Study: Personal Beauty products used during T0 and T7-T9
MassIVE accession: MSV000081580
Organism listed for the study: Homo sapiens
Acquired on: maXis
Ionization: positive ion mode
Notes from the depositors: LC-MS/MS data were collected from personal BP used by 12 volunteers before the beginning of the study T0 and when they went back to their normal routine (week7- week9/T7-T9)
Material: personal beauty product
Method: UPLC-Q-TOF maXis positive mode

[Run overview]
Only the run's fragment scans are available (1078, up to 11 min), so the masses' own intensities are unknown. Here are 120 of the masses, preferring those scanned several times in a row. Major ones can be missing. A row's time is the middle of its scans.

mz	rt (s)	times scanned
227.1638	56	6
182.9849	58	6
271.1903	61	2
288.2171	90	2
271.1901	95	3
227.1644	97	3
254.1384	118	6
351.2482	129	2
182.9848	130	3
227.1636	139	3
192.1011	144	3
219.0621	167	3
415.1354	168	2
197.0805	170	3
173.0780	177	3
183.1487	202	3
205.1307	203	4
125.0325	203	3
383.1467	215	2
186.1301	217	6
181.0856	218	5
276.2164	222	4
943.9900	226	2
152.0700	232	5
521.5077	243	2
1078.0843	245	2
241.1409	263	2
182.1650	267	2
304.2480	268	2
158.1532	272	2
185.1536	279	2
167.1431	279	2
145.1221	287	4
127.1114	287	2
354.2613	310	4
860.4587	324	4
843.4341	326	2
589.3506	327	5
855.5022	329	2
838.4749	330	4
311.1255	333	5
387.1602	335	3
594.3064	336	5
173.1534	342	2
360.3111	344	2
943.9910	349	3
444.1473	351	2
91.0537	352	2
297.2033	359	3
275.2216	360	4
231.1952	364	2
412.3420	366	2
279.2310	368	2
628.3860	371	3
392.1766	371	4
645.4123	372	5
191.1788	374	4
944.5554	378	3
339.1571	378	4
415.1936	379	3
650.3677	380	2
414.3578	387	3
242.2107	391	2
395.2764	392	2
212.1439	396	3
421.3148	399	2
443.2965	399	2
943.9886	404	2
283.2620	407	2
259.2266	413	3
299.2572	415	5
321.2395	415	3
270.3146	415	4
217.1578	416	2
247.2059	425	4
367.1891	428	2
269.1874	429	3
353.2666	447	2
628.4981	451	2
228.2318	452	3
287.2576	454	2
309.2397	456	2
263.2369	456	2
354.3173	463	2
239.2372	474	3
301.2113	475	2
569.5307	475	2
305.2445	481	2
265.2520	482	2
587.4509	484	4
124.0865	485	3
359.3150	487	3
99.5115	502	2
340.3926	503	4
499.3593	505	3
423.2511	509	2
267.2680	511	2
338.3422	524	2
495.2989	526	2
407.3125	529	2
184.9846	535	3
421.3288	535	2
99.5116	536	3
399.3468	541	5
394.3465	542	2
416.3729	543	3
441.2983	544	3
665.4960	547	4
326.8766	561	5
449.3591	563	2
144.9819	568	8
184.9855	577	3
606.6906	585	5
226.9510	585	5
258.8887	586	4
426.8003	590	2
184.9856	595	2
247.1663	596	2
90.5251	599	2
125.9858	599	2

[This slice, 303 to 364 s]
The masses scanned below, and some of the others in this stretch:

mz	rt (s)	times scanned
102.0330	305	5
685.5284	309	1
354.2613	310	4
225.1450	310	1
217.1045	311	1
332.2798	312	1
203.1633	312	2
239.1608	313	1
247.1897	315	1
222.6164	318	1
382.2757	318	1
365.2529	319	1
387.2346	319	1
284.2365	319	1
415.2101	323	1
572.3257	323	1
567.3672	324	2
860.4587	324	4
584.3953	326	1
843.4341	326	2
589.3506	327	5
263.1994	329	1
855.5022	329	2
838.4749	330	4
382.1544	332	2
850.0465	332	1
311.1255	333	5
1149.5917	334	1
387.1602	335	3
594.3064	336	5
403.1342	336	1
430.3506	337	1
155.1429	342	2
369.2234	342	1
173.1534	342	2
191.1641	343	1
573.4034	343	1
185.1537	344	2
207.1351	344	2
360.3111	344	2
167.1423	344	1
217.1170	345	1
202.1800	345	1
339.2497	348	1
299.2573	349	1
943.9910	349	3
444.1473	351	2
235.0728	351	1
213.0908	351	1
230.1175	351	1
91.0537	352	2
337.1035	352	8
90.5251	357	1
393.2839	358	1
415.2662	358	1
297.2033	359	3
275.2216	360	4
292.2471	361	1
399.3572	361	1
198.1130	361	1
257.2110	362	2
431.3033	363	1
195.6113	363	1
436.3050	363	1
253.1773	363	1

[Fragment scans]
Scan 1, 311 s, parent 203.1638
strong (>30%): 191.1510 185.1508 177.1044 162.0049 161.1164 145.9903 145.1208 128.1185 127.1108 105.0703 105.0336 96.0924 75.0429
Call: C11H23O3+; most likely C11H22O3 as [M+H]+. No structure assigned. (p = 0.92). Class: Fatty Acyls. This scan alone may not settle the call.
Structure candidates for C11H22O3 [M+H]+, most likely first:
  2-Hydroxypropyl octanoate, CCCCCCCC(=O)OCC(C)O (0.09)
  3-hydroxypropyl octanoate, CCCCCCCC(=O)OCCCO (0.04)
  not listed (0.87)
Peak formulas, by exact mass:
  161.1164 C8H17O3+
  145.1208 C8H17O2+
  127.1108 C8H15O+
  105.0703 C8H9+
  75.0429 C3H7O2+

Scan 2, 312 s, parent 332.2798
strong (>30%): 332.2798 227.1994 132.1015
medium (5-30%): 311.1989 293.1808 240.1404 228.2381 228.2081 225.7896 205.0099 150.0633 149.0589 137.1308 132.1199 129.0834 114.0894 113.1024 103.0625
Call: Tentative composition C18H38NO4+.

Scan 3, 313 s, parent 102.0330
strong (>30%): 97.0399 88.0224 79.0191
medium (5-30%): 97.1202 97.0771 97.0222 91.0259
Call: Not annotated.

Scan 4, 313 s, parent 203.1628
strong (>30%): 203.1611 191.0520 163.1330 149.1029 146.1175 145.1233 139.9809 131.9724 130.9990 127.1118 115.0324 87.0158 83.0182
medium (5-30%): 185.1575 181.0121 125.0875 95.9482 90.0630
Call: Composition C11H23O3+; not identified further. This scan alone may not settle the call. Much of the strong signal is not assigned to this ion.

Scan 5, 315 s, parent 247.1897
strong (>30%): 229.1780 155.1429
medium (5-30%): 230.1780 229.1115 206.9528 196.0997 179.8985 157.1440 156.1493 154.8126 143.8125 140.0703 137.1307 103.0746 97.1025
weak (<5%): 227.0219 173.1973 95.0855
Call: [M+H]+ of MG 10:0, C13H26O4. (p = 0.94).
Peak formulas, by exact mass:
  229.1780 C13H25O3+
  155.1429 C10H19O+
  103.0746 C5H11O2+
  97.1025 C7H13+
  95.0855 C7H11+

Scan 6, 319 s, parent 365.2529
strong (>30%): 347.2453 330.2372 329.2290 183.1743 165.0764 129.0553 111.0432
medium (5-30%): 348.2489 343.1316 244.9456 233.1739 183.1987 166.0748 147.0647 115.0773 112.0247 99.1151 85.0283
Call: Tentative composition C18H37O7+. (p = 0.75).
Peak formulas, by exact mass:
  347.2453 C18H35O6+
  329.2290 C18H33O5+
  233.1739 C12H25O4+
  183.1743 C12H23O+
  165.0764 C6H13O5+
  147.0647 C6H11O4+
  129.0553 C6H9O3+
  111.0432 C6H7O2+
  85.0283 C4H5O2+

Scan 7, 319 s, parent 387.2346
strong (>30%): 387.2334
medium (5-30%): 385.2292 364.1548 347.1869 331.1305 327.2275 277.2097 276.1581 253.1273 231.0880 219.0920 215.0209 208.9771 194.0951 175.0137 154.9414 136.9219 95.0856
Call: Tentative composition C18H36NaO7+. Another ion of the same compound would help confirm this.

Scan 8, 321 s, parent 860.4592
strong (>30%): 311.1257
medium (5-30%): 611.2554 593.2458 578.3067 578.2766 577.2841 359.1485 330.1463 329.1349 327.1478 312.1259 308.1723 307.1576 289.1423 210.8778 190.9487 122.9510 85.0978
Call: Tentative composition C42H70NO17+. This scan alone may not settle the call. (p = 0.69).
Peak formulas, by exact mass:
  611.2554 C26H43O16+
  593.2458 C26H41O15+
  577.2841 C27H45O13+
  359.1485 C20H23O6+
  329.1349 C26H17+
  312.1259 C11H22NO9+
  311.1257 C19H19O4+
  308.1723 C13H26NO7+
  289.1423 C17H21O4+

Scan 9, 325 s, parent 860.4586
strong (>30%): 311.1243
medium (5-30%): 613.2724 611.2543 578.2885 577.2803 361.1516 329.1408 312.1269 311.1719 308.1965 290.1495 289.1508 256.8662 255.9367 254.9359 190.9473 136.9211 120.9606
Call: Tentative composition C42H70NO17+. This scan alone may not settle the call. Much of the strong signal is not assigned to this ion.

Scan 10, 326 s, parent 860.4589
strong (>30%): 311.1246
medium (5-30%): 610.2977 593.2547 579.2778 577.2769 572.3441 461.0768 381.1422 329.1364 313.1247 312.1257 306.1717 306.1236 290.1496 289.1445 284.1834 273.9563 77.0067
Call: Tentative composition C42H70NO17+. This scan alone may not settle the call. Much of the strong signal is not assigned to this ion.

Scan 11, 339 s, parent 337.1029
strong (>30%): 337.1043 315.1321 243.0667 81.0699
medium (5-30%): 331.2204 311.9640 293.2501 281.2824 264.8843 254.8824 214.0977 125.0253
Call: Tentative composition C18H18NaO5+. Another ion of the same compound would help confirm this.

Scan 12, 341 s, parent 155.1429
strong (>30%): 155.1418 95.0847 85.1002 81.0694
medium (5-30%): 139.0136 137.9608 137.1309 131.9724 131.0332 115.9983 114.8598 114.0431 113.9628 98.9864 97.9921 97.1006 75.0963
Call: C10H19O+; most likely C10H18O as [M+H]+. No structure assigned. This scan alone may not settle the call. (p = 0.73).
Structure candidates for C10H18O [M+H]+, most likely first:
  Eucalyptol, CC12CCC(CC1)C(C)(C)O2 (0.24)
  menthone, CC1CCC(C(C)C)C(=O)C1 (0.04)
  beta-Terpineol, C=C(C)C1CCC(C)(O)CC1 (0.03)
  not listed (0.69)
Peak formulas, by exact mass:
  155.1418 C10H19O+ (precursor)
  137.1309 C10H17+
  97.1006 C7H13+
  95.0847 C7H11+
  85.1002 C6H13+
  81.0694 C6H9+

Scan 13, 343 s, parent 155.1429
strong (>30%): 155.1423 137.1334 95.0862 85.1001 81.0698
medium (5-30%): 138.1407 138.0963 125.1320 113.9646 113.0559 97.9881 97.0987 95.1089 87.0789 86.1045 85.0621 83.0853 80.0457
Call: Composition C10H19O+; not identified further. (p = 1.00).
Structure candidates for C10H20O2 [M+H-H2O]+, most likely first:
  Capric acid, CCCCCCCCCC(=O)O (0.18)
  3-hydroxydecan-4-one, CCCCCCC(=O)C(O)CC (0.04)
  not listed (0.78)
Peak formulas, by exact mass:
  155.1423 C10H19O+ (precursor)
  137.1334 C10H17+
  125.1320 C9H17+
  95.0862 C7H11+
  87.0789 C5H11O+
  85.1001 C6H13+
  83.0853 C6H11+
  81.0698 C6H9+

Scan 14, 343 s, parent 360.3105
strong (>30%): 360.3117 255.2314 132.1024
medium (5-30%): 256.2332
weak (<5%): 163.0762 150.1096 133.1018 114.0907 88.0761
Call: Tentatively 2-[bis(2-hydroxyethyl)amino]ethyl tetradecanoate, CCCCCCCCCCCCCC(=O)OCCN(CCO)CCO or a related isomer (C20H41NO4, [M+H]+). (p = 0.70).
Peak formulas, by exact mass:
  360.3117 C20H42NO4+ (precursor)
  255.2314 C16H31O2+
  133.1018 C10H13+
  132.1024 C6H14NO2+
  114.0907 C6H12NO+
  88.0761 C4H10NO+

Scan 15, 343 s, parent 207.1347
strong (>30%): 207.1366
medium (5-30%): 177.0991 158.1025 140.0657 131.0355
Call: Composition C11H20NaO2+; not identified further. Another ion of the same compound would help confirm this.

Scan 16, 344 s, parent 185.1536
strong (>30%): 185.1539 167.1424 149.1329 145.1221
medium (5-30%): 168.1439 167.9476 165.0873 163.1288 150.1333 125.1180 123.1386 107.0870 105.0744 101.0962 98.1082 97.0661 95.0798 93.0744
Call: Tentatively gamma-Undecalactone, CCCCCCCC1CCC(=O)O1 or a related isomer (C11H20O2, [M+H]+). (p = 0.55).
Peak formulas, by exact mass:
  185.1539 C11H21O2+ (precursor)
  167.1424 C11H19O+
  149.1329 C11H17+
  145.1221 C8H17O2+
  101.0962 C6H13O+
  97.0661 C6H9O+

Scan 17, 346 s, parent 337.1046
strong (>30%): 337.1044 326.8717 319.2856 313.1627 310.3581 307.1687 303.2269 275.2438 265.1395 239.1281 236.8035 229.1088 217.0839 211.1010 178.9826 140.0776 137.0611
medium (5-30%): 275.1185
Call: Tentative composition C18H18NaO5+. Another ion of the same compound would help confirm this. Much of the strong signal is not assigned to this ion.

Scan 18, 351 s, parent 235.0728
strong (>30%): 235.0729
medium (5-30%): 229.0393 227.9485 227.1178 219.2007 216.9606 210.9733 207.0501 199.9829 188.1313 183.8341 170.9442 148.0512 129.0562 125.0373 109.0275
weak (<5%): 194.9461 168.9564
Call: Composition C14H12NaO2+; not identified further. Another ion of the same compound would help confirm this.

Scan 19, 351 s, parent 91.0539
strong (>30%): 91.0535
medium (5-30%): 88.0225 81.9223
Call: Tentative composition C7H7+. May be an in-source fragment.

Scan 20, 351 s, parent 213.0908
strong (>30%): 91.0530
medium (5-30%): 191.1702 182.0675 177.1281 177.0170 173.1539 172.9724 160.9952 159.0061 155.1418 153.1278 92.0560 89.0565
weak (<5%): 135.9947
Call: Composition C14H13O2+; not identified further. Another ion of the same compound would help confirm this. (p = 0.92).
Peak formulas, by exact mass:
  91.0530 C7H7+

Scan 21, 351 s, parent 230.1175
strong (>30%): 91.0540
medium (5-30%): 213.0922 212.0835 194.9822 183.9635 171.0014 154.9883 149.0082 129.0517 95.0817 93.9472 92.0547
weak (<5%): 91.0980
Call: Composition C14H16NO2+; not identified further. (p = 0.94).
Peak formulas, by exact mass:
  213.0922 C14H13O2+
  91.0540 C7H7+

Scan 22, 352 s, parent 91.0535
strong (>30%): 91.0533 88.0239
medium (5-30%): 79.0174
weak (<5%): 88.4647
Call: Tentative composition C7H7+. May be an in-source fragment.

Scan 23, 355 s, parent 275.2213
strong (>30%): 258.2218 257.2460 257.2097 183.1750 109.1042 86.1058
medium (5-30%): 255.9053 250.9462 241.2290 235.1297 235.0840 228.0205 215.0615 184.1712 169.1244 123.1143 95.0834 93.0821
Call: Tentatively the lipid MG 12:0 (C15H30O4, [M+H]+). Much of the strong signal is not assigned to this ion.

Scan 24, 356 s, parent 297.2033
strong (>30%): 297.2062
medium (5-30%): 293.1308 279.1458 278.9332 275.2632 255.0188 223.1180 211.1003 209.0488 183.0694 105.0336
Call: Appears at about the same time as scan 23, and together they fit one molecule, C15H30O4, as [M+H]+ there and [M+Na]+ here. The ion is then C15H30NaO4+.

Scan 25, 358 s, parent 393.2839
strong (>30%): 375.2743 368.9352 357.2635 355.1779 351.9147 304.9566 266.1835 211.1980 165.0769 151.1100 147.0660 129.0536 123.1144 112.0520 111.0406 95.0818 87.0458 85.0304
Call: Tentative composition C20H41O7+. Much of the strong signal is not assigned to this ion.

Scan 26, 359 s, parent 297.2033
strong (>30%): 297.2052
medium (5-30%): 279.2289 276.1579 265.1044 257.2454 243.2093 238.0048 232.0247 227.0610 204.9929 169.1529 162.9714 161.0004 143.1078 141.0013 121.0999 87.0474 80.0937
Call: Elutes with scan 23, and together they fit one molecule, C15H30O4, as [M+H]+ there and [M+Na]+ here. The ion is then C15H30NaO4+.

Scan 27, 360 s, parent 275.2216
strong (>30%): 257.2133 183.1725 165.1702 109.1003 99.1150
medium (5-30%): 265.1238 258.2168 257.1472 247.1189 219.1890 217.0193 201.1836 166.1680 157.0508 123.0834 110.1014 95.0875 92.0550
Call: [M+H]+ of MG 12:0, C15H30O4. Much of the strong signal is not assigned to this ion.

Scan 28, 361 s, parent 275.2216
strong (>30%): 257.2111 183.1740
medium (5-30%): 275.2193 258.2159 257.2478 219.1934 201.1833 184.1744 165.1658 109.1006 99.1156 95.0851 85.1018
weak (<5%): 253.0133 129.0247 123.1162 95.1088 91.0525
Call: [M+H]+ of MG 12:0, C15H30O4. (p = 0.90).
Peak formulas, by exact mass:
  275.2193 C15H31O4+ (precursor)
  257.2111 C15H29O3+
  219.1934 C12H27O3+
  201.1833 C12H25O2+
  183.1740 C12H23O+
  123.1162 C9H15+
  109.1006 C8H13+
  99.1156 C7H15+
  95.0851 C7H11+
  85.1018 C6H13+

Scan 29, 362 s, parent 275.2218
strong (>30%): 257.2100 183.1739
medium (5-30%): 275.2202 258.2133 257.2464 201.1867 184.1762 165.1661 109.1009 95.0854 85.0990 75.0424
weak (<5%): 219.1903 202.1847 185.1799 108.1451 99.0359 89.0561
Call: Tentatively the lipid MG 12:0 (C15H30O4, [M+H]+). This scan alone may not settle the call. (p = 0.52).
Peak formulas, by exact mass:
  275.2202 C15H31O4+ (precursor)
  257.2100 C15H29O3+
  183.1739 C12H23O+
  109.1009 C8H13+
  95.0854 C7H11+

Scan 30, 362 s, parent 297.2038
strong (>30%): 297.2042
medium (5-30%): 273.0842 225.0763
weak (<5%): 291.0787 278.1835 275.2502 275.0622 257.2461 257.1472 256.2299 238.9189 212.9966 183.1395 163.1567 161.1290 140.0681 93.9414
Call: Appears at about the same time as scan 27, and the two masses fit one molecule, C15H30O4, as [M+H]+ there and [M+Na]+ here. So this ion is probably C15H30NaO4+.

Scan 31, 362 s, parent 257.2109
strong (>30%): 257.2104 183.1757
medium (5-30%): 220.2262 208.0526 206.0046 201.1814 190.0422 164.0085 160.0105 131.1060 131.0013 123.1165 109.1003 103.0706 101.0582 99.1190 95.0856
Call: Tentative composition C15H29O3+.

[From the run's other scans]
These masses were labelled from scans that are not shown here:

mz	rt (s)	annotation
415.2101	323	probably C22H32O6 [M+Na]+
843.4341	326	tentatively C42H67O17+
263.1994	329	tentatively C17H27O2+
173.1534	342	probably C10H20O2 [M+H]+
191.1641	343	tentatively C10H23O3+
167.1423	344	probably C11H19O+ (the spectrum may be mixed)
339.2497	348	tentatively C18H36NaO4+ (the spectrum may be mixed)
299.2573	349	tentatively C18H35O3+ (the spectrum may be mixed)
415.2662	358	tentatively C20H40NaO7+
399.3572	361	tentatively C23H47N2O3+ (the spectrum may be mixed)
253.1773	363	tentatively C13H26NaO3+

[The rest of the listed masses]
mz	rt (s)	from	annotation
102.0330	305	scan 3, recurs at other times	unassigned (perhaps background, or a peak's tail)
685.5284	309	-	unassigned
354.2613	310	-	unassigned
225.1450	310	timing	probably [M+Na]+ of the molecule that gives 203.1633 (C11H22O3)
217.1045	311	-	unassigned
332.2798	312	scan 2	tentatively C18H38NO4+
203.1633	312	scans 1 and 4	probably C11H22O3 [M+H]+
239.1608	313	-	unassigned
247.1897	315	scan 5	MG 10:0, C13H26O4 [M+H]+
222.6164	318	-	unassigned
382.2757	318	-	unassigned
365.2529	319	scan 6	tentatively C18H37O7+
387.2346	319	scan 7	tentatively C18H36NaO7+
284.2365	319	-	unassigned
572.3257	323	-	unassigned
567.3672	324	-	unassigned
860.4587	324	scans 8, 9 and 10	tentatively C42H70NO17+
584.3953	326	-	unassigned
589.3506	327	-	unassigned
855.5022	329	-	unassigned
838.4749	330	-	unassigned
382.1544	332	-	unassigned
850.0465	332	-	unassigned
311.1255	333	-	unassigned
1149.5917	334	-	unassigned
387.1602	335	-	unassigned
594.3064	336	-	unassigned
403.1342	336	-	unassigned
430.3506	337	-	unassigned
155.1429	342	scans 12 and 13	probably C10H18O [M+H]+
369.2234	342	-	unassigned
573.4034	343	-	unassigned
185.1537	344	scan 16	tentatively gamma-Undecalactone or an isomer, C11H20O2 [M+H]+
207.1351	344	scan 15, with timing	probably [M+Na]+ of the molecule that gives 185.1537 (tentatively gamma-Undecalactone or an isomer)
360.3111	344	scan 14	tentatively 2-[bis(2-hydroxyethyl)amino]ethyl tetradecanoate or an isomer, C20H41NO4 [M+H]+, usually a lab contaminant
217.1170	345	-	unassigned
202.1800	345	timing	probably [M+NH4]+ of the molecule that gives 185.1537 (tentatively gamma-Undecalactone or an isomer)
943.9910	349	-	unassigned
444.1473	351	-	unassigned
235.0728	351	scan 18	probably C14H12NaO2+
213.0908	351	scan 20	probably C14H13O2+
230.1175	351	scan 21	C14H16NO2+
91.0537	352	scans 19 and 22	tentatively C7H7+
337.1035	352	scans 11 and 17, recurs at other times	tentatively C18H18NaO5+ (perhaps background, or a peak's tail)
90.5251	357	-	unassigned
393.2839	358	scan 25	tentatively C20H41O7+ (the spectrum may be mixed)
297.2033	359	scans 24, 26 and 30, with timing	probably [M+Na]+ of the molecule that gives 275.2216 (likely MG 12:0)
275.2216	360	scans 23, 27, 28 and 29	likely MG 12:0, C15H30O4 [M+H]+ (the spectrum may be mixed)
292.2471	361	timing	probably [M+NH4]+ of the molecule that gives 275.2216 (likely MG 12:0)
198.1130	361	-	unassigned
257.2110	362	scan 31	tentatively C15H29O3+
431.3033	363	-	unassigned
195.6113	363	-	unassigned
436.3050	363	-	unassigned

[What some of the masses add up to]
- At 312 s, 2 masses probably come from one molecule, C11H22O3: 203.1633 [M+H]+ and 225.1450 [M+Na]+.
- At 344 s, 3 masses probably come from one molecule, tentatively gamma-Undecalactone or an isomer (C11H20O2): 185.1537 [M+H]+, 207.1351 [M+Na]+ and 202.1800 [M+NH4]+.
- At 360 s, 3 masses probably come from one molecule, likely MG 12:0 (C15H30O4): 275.2216 [M+H]+, 297.2033 [M+Na]+ and 292.2471 [M+NH4]+.